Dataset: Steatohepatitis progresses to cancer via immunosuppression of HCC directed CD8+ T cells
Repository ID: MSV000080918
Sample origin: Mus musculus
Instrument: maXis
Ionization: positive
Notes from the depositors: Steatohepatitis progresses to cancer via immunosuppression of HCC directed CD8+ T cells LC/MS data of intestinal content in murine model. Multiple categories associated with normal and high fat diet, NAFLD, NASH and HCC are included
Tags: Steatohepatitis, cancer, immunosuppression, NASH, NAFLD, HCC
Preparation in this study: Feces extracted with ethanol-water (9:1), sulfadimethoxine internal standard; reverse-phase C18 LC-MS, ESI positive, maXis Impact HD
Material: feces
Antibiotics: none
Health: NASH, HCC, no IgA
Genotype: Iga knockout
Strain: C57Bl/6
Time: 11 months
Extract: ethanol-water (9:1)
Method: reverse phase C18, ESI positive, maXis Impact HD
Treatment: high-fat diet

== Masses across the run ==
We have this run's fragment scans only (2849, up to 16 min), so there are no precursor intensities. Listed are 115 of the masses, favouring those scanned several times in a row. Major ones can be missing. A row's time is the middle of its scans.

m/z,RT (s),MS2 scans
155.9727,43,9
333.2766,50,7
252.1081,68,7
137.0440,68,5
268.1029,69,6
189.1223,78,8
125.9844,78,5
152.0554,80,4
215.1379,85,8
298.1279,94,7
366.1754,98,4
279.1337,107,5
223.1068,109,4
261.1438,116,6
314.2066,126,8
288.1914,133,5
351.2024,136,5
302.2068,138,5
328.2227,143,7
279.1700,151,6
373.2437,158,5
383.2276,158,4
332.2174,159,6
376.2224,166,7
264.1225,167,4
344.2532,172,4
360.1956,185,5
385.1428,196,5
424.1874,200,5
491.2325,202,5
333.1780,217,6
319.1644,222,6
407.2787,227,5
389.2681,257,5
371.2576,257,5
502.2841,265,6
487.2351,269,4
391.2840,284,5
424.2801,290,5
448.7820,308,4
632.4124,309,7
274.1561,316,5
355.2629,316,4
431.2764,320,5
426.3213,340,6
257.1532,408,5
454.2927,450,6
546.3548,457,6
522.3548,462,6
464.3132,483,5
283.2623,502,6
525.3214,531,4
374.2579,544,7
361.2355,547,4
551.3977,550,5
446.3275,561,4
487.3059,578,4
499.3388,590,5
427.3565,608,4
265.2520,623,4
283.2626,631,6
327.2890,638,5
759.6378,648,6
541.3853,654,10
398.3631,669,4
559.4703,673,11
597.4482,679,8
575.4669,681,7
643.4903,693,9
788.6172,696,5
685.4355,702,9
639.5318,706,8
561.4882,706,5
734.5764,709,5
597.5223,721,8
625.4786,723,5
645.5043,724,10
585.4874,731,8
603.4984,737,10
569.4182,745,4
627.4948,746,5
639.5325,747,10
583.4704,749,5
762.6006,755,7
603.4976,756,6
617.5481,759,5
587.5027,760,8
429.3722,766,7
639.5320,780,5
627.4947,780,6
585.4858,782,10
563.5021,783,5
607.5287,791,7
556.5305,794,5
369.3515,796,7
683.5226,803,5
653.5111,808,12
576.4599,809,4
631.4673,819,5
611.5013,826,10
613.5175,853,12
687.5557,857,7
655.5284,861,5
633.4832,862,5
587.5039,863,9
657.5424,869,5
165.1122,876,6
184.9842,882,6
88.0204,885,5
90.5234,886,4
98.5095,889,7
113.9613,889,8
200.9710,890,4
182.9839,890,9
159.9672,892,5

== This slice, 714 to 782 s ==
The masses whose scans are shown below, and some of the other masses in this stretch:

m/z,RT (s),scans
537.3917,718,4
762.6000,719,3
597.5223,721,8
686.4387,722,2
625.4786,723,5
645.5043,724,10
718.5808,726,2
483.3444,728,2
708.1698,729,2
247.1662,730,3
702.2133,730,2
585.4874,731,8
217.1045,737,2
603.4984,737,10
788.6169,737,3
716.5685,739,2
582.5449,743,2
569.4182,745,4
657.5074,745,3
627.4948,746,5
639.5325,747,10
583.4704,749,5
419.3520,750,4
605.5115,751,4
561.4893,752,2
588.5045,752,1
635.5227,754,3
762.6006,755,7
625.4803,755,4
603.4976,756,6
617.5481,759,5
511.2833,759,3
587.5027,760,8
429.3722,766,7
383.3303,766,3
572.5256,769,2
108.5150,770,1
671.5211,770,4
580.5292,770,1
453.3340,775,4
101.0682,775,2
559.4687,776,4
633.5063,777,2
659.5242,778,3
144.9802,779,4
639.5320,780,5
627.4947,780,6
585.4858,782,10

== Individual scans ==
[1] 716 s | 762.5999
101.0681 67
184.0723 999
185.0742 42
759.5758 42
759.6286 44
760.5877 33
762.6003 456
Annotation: PC 34:0, C42H84NO8P, [M+H]+; phosphatidylcholine by its class-specific fragments. Sum composition; the individual chains are not resolved.
Fragment ions:
- 184.0723: C5H15NO4P+
- 762.6003: C42H85NO8P+ precursor

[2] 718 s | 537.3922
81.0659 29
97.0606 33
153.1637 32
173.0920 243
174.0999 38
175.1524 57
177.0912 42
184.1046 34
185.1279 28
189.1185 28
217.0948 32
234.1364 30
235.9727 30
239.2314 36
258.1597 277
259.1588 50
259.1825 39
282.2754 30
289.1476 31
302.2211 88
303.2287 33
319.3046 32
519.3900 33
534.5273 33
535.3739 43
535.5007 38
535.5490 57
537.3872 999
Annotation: Best ion formula, uncertain: C35H53O4+.

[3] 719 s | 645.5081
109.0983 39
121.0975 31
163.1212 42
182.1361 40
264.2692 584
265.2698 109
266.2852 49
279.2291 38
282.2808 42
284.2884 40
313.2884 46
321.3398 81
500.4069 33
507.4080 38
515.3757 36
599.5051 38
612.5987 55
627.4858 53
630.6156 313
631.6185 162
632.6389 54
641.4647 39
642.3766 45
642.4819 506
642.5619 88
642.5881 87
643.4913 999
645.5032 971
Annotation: Best ion formula, uncertain: C40H69O6+.

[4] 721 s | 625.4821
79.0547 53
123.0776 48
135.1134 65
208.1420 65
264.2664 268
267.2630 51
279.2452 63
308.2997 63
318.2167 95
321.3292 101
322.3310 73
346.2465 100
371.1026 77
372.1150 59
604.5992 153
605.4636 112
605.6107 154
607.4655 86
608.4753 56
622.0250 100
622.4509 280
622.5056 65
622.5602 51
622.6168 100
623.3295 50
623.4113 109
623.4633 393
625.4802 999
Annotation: Best ion formula, uncertain: C40H65O5+.

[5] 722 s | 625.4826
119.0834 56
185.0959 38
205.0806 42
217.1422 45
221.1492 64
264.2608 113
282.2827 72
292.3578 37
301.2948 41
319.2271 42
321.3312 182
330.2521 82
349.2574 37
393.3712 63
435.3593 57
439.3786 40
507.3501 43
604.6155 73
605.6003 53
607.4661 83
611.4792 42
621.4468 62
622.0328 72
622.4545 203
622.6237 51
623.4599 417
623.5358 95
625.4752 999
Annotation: Best ion formula, uncertain: C40H65O5+.

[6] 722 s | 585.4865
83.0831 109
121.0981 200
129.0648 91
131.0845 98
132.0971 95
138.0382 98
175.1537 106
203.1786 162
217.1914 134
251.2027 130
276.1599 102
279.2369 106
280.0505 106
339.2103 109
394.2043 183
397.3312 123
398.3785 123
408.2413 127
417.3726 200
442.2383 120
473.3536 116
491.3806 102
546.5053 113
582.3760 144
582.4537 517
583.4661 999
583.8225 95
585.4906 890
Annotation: Low-mass fragments fit 131.0845 C10H11+, 129.0648 C5H9N2O2+. No formula scored well. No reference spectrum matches.

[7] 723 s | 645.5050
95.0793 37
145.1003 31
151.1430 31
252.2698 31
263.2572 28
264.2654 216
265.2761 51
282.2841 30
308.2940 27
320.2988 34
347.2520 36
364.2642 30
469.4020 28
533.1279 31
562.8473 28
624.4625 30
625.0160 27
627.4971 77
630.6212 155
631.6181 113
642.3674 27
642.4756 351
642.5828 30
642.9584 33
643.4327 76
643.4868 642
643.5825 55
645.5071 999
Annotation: Candidate ion formulas, none certain: C35H69N2O8+, score 0.58. The first would be C35H68N2O8 as [M+H]+. If C35H69N2O8+: peaks explained: 469.4020 C32H53O2+, 347.2520 C17H35N2O5+, 264.2654 C18H34N+, 145.1003 C11H13+. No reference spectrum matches.

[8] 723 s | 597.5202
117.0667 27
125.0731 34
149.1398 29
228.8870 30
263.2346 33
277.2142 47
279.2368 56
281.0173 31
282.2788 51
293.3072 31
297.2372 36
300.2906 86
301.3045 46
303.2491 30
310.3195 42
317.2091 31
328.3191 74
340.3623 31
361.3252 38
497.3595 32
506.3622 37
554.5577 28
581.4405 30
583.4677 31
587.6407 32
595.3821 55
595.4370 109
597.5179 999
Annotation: Best ion formula, uncertain: C38H70NaO3+. Another ion of the same compound would help confirm this.

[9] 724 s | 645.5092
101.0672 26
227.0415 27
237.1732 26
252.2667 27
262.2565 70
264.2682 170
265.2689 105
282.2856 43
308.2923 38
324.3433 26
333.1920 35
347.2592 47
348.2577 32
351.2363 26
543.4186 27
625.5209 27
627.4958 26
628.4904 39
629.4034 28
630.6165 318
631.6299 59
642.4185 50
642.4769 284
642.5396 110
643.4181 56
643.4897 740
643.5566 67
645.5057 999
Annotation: Best ion formula, uncertain: C40H69O6+.

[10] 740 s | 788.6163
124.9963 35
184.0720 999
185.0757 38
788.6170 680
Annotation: Level 3: PC 36:1 | C44H86NO8P | [M+H]+. Only the total of carbons and double bonds is known.
Fragment ions:
- 184.0720: C5H15NO4P+
- 788.6170: C44H87NO8P+ precursor

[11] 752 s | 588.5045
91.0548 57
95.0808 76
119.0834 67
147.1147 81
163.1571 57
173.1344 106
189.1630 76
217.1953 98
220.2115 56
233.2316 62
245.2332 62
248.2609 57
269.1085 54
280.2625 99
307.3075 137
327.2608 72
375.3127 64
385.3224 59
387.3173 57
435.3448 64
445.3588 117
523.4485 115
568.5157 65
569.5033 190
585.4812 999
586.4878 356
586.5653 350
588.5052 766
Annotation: Best ion formula, uncertain: C38H67O4+. What was isolated is the M+1 isotope of that ion.

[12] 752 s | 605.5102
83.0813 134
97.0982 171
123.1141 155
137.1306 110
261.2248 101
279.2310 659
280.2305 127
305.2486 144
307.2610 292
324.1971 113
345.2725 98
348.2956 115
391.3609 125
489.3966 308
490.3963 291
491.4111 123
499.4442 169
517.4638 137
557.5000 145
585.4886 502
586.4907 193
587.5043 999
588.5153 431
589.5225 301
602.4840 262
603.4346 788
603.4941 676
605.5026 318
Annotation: Best ion formula, uncertain: C38H69O5+. This scan alone may not settle the call.

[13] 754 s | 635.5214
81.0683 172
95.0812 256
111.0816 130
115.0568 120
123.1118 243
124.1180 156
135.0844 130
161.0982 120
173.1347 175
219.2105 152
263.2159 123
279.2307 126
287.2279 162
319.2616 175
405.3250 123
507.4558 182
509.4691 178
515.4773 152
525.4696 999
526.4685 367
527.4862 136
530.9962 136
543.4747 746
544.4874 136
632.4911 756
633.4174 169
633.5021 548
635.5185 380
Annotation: Composition C39H71O6+; not identified further. This scan alone may not settle the call.

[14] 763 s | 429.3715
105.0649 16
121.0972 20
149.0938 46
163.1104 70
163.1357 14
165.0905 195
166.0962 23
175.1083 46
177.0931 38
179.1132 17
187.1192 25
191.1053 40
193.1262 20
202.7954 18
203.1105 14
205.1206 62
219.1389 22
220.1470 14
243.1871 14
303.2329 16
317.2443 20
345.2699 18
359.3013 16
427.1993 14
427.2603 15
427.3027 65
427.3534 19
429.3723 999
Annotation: Low-mass fragments fit 163.1104 C11H15O+, 105.0649 C3H9N2O2+. No formula scored well. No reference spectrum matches.

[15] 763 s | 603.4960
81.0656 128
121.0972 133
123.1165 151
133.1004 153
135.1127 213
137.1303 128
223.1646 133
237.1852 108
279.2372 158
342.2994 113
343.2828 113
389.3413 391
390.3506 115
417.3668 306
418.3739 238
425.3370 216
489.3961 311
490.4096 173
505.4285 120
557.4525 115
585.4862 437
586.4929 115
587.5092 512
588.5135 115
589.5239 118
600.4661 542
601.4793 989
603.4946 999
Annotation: Best ion formula, uncertain: C38H67O5+.

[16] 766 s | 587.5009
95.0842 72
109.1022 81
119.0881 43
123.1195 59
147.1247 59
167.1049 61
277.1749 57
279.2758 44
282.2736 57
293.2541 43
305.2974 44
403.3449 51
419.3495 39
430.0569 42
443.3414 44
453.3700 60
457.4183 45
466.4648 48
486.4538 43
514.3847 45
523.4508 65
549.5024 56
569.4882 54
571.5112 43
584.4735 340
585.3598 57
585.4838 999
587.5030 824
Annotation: Candidate ion formulas, none certain: C38H67O4+, score 0.81. The first would be C38H66O4 as [M+H]+. If C38H67O4+: assigned ions: 569.4882 C38H65O3+, 167.1049 C10H15O2+, 95.0842 C7H11+. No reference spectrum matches.

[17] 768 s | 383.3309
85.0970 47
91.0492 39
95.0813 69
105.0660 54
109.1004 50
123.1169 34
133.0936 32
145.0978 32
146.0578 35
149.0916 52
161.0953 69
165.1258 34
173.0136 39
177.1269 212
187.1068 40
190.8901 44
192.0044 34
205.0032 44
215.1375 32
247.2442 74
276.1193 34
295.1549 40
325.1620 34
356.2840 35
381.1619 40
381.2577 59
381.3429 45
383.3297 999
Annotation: Best ion formula, uncertain: C27H43O+. This scan alone may not settle the call.

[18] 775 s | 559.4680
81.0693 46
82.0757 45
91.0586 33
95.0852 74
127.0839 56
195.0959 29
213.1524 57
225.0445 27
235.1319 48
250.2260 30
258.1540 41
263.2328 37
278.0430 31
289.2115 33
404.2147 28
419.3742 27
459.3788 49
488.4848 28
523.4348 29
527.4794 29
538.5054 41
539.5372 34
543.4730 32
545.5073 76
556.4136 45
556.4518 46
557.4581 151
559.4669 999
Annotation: Best ion formula, uncertain: C36H63O4+. This scan alone may not settle the call.

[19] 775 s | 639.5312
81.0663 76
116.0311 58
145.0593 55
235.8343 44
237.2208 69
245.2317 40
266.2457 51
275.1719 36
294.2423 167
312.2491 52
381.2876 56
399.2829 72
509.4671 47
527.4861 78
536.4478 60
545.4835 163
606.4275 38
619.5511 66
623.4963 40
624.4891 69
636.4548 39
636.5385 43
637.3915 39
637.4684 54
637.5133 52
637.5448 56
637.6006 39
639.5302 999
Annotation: Low-mass fragments fit 145.0593 C5H9N2O3+. No formula scored well. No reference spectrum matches.

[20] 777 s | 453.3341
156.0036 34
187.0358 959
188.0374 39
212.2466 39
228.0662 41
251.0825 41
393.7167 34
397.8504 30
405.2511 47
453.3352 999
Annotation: Best ion formula, uncertain: C30H45O3+. This scan alone may not settle the call.

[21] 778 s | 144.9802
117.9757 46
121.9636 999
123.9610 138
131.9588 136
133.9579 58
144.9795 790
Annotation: Likely inorganic or metal-containing ion. Estimated probability 0.80.

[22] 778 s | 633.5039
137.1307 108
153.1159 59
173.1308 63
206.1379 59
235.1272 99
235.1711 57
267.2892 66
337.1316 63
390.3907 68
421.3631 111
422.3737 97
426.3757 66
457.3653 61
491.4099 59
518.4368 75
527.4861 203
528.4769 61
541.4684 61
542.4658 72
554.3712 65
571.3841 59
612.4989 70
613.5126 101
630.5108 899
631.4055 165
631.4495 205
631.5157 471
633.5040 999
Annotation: Low-mass fragments fit 173.1308 C13H17+, 137.1307 C10H17+. No formula scored well. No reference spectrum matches.

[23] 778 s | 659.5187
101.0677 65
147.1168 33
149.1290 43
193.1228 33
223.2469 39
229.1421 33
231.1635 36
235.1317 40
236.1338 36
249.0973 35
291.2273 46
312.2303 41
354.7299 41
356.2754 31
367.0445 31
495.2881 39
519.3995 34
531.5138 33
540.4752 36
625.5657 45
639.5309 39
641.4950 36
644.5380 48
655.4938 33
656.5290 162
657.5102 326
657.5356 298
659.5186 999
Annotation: Best ion formula, uncertain: C36H71N2O8+. Another ion of the same compound would help confirm this.

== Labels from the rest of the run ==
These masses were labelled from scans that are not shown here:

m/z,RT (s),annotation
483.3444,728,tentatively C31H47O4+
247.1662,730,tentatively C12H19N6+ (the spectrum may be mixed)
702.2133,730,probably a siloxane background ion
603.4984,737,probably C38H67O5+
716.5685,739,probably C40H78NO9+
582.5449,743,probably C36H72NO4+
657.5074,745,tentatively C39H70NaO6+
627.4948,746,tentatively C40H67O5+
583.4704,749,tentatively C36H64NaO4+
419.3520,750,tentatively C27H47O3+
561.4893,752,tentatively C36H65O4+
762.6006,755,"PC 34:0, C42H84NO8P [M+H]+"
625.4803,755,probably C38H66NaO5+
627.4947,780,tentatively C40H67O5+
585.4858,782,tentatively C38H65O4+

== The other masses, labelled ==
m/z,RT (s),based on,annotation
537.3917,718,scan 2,tentatively C35H53O4+
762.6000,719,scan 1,"PC 34:0, C42H84NO8P [M+H]+"
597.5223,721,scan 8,tentatively C38H70NaO3+
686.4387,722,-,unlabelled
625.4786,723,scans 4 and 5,tentatively C40H65O5+
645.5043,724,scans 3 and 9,tentatively C40H69O6+
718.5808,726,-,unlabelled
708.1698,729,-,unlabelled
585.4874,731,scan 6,unlabelled
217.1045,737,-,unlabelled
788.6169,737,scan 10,"PC 36:1, C44H86NO8P [M+H]+"
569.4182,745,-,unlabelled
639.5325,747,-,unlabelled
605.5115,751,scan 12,tentatively C38H69O5+
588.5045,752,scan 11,perhaps an isotope peak of C38H67O4+
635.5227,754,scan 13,probably C39H71O6+
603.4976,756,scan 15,tentatively C38H67O5+
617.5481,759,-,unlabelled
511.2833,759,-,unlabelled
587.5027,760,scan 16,unlabelled
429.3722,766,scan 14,unlabelled
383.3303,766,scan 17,tentatively C27H43O+
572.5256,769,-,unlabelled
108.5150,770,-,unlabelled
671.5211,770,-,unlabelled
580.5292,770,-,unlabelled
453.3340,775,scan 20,tentatively C30H45O3+
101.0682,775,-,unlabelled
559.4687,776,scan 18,tentatively C36H63O4+
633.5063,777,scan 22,unlabelled
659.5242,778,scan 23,tentatively C36H71N2O8+
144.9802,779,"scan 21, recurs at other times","probably an inorganic or metal-containing ion (perhaps background, or a peak's tail)"
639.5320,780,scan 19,unlabelled